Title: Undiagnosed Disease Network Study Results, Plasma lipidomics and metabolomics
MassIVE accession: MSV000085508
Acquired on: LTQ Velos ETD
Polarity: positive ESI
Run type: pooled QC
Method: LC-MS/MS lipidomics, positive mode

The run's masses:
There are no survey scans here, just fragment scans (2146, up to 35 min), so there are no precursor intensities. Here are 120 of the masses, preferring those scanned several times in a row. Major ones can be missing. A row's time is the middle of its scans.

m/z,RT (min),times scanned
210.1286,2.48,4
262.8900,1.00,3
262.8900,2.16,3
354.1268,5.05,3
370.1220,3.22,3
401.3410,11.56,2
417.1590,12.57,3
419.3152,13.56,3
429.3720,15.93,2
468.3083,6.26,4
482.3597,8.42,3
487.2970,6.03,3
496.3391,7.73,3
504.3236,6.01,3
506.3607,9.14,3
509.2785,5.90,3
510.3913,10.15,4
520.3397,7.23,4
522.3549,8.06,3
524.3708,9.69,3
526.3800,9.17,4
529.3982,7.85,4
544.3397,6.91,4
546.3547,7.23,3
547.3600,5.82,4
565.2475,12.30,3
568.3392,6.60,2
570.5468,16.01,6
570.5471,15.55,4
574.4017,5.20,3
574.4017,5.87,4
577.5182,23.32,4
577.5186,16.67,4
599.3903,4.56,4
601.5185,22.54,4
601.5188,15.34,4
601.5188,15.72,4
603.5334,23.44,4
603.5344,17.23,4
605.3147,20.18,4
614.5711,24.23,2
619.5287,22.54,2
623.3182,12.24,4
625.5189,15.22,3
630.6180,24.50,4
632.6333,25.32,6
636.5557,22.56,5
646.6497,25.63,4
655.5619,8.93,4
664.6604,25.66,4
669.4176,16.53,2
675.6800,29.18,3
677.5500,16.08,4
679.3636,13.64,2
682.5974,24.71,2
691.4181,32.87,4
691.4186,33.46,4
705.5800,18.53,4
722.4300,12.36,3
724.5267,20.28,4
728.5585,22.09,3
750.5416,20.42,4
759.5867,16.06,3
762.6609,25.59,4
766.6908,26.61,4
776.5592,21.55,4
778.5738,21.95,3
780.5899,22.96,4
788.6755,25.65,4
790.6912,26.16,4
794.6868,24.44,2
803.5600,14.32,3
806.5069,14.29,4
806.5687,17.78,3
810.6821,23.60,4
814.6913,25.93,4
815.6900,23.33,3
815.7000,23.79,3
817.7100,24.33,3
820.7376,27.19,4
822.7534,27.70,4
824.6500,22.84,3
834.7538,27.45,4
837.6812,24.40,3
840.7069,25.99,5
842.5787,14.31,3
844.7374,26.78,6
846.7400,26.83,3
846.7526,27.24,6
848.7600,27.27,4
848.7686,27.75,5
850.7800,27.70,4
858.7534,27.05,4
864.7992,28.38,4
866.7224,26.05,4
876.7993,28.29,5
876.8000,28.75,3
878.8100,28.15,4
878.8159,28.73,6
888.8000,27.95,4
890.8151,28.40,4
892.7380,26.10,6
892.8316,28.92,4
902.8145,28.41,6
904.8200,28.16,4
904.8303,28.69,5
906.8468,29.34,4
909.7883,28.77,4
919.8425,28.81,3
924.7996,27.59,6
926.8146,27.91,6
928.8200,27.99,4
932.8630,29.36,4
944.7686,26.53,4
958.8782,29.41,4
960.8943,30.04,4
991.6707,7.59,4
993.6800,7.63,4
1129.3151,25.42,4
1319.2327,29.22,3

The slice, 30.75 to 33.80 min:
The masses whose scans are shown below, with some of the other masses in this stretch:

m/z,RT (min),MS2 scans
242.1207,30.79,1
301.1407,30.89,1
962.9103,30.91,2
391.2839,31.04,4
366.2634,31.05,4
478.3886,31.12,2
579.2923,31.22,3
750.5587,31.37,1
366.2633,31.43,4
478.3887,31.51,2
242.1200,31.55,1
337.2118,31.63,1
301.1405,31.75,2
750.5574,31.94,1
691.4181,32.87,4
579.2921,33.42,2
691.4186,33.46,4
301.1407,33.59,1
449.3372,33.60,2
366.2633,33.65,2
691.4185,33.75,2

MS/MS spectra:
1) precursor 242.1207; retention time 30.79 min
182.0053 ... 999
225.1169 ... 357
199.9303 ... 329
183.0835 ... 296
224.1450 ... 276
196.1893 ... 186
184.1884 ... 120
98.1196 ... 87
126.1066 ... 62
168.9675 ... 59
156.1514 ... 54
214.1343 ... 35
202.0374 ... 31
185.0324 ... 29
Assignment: Tentative composition C12H20NO2S+. This scan alone may not settle the call. Much of the strong signal is not assigned to this ion.

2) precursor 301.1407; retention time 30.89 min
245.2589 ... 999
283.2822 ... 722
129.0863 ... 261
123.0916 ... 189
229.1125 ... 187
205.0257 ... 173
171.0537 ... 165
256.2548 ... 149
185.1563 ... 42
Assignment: Tentative composition C16H22NaO4+. This scan alone may not settle the call.

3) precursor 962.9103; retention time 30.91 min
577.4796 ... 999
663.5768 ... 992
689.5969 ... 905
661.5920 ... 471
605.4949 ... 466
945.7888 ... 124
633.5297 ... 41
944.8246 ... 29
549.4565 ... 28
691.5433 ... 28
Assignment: Ion formula C61H120NO6+; adduct and structure open. Much of the strong signal is not assigned to this ion.

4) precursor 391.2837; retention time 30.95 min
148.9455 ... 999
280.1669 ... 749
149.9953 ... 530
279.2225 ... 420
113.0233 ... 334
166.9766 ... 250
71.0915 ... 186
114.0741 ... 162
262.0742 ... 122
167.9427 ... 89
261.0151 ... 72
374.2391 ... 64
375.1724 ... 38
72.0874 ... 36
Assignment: Tentative composition C24H39O4+. Much of the strong signal is not assigned to this ion.

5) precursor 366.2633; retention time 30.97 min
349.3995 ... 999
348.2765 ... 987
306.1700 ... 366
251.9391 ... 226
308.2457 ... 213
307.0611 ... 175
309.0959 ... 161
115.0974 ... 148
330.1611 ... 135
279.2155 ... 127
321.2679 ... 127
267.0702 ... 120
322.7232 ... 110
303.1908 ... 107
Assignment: Tentative composition C21H36NO4+. This scan alone may not settle the call. Much of the strong signal is not assigned to this ion.

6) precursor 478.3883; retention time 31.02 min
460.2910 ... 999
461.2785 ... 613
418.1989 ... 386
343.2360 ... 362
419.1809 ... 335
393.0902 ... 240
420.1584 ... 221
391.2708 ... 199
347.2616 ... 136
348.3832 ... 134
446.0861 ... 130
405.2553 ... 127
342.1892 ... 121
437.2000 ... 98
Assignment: Tentative composition C29H52NO4+. Much of the strong signal is not assigned to this ion.

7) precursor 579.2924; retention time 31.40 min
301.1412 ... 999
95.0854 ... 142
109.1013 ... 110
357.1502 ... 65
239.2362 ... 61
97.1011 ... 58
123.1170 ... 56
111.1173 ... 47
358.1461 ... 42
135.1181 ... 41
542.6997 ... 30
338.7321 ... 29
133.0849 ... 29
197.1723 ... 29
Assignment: Tentative composition C32H44NaO8+.
Assigned peaks: 301.1412 C16H22NaO4+ | 239.2362 C16H31O+ | 123.1170 C9H15+ | 111.1173 C8H15+ | 109.1013 C8H13+ | 97.1011 C7H13+ | 95.0854 C7H11+

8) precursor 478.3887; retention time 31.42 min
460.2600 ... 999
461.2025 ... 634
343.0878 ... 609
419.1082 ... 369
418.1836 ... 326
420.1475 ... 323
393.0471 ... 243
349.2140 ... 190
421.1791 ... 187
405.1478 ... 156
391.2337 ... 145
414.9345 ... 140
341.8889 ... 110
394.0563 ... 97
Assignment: Tentative composition C29H52NO4+. Much of the strong signal is not assigned to this ion.

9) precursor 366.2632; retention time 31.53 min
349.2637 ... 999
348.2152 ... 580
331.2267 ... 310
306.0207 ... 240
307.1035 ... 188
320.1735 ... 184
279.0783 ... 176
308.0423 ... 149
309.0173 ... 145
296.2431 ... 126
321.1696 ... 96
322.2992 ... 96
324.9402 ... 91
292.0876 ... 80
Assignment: Tentative composition C21H36NO4+. Much of the strong signal is not assigned to this ion.

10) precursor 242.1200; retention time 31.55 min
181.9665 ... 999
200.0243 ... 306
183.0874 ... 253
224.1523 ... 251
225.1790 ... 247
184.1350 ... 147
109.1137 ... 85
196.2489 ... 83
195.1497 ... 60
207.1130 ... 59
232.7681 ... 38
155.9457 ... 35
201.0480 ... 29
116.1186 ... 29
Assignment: Tentative composition C12H20NO2S+. This scan alone may not settle the call. Much of the strong signal is not assigned to this ion.

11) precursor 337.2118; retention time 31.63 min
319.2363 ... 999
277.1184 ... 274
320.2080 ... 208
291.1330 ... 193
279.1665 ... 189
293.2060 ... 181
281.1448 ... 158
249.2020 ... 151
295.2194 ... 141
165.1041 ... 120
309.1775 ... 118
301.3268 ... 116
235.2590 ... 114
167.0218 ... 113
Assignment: Tentative composition C18H29N2O4+. This scan alone may not settle the call. Much of the strong signal is not assigned to this ion.

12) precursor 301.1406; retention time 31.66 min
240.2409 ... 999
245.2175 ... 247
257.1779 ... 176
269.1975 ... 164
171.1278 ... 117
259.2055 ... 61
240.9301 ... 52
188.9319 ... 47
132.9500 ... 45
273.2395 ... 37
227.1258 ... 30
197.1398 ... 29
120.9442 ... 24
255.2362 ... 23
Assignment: Tentative composition C16H22NaO4+. This scan alone may not settle the call.

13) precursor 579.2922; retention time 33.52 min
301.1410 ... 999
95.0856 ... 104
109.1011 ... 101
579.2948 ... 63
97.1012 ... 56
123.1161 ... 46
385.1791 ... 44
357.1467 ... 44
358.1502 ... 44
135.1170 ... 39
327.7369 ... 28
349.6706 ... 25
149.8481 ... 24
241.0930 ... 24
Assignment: Tentative composition C32H44NaO8+.
Assigned peaks: 579.2948 C32H44NaO8+ (precursor) | 385.1791 C24H26NaO3+ (C8H18O5 lost) | 357.1467 C22H22NaO3+ | 301.1410 C16H22NaO4+ | 123.1161 C9H15+ | 109.1011 C8H13+ | 97.1012 C7H13+ | 95.0856 C7H11+

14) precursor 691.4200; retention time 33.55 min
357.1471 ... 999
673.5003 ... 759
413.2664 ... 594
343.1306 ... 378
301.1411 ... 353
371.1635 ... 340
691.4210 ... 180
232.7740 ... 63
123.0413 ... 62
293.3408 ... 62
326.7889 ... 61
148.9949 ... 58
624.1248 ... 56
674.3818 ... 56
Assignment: Tentative composition C40H60NaO8+. This scan alone may not settle the call.
Assigned peaks: 691.4210 C40H60NaO8+ (precursor) | 413.2664 C24H38NaO4+ | 357.1471 C22H22NaO3+ | 343.1306 C21H20NaO3+ | 301.1411 C16H22NaO4+ | 123.0413 C5H8NaO2+

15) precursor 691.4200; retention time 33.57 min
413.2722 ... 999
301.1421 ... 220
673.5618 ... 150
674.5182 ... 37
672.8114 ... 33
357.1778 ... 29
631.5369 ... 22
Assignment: Tentative composition C40H60NaO8+. This scan alone may not settle the call.

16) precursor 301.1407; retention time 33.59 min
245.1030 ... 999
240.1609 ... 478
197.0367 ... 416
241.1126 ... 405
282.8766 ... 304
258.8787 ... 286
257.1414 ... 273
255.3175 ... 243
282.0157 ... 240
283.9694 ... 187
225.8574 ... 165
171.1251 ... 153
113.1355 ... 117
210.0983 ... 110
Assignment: Tentative composition C16H22NaO4+. This scan alone may not settle the call. Much of the strong signal is not assigned to this ion.

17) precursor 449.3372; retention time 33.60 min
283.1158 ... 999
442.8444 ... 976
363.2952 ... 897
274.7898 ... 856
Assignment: Tentative composition C26H45N2O4+. This scan alone may not settle the call.

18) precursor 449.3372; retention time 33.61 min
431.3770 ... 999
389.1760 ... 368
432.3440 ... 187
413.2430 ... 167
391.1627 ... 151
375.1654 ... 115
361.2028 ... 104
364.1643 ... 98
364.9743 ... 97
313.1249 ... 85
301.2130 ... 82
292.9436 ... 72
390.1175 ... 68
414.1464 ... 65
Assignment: Tentative composition C26H45N2O4+. This scan alone may not settle the call. Much of the strong signal is not assigned to this ion.

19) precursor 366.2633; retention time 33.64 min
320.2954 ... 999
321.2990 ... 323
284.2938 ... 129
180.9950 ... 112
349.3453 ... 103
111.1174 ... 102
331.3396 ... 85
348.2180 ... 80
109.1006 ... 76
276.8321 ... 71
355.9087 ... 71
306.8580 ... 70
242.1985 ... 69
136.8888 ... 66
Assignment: Tentative composition C21H36NO4+. This scan alone may not settle the call.

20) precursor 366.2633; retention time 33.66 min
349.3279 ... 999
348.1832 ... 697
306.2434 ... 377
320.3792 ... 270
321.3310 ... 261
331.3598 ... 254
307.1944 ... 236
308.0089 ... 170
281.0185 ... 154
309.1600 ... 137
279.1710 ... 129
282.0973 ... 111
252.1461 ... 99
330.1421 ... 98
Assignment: Tentative composition C21H36NO4+. Much of the strong signal is not assigned to this ion.

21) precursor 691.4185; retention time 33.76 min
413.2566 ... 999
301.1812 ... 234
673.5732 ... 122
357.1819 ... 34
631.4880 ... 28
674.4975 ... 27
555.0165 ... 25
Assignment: Tentative composition C40H60NaO8+. This scan alone may not settle the call.

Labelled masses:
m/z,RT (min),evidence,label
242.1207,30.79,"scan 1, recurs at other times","tentatively C12H20NO2S+ (the spectrum may be mixed) (perhaps background, or a peak's tail)"
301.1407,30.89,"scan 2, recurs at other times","tentatively C16H22NaO4+ (perhaps background, or a peak's tail)"
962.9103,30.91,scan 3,probably C61H120NO6+ (the spectrum may be mixed)
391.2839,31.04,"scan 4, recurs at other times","tentatively C24H39O4+ (the spectrum may be mixed) (perhaps background, or a peak's tail)"
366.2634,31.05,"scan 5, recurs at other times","tentatively C21H36NO4+ (the spectrum may be mixed) (perhaps background, or a peak's tail)"
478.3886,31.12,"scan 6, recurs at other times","tentatively C29H52NO4+ (the spectrum may be mixed) (perhaps background, or a peak's tail)"
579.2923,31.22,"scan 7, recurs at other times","tentatively C32H44NaO8+ (perhaps background, or a peak's tail)"
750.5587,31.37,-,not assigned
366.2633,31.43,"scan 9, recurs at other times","tentatively C21H36NO4+ (the spectrum may be mixed) (perhaps background, or a peak's tail)"
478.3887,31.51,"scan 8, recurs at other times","tentatively C29H52NO4+ (the spectrum may be mixed) (perhaps background, or a peak's tail)"
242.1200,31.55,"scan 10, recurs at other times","tentatively C12H20NO2S+ (the spectrum may be mixed) (perhaps background, or a peak's tail)"
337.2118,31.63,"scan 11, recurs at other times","tentatively C18H29N2O4+ (the spectrum may be mixed) (perhaps background, or a peak's tail)"
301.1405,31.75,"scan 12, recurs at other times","tentatively C16H22NaO4+ (perhaps background, or a peak's tail)"
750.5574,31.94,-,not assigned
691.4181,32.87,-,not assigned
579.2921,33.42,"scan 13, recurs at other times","tentatively C32H44NaO8+ (perhaps background, or a peak's tail)"
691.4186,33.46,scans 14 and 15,tentatively C40H60NaO8+
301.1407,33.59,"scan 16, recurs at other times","tentatively C16H22NaO4+ (the spectrum may be mixed) (perhaps background, or a peak's tail)"
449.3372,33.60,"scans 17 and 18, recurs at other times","tentatively C26H45N2O4+ (perhaps background, or a peak's tail)"
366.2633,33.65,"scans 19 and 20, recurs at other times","tentatively C21H36NO4+ (perhaps background, or a peak's tail)"
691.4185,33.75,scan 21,tentatively C40H60NaO8+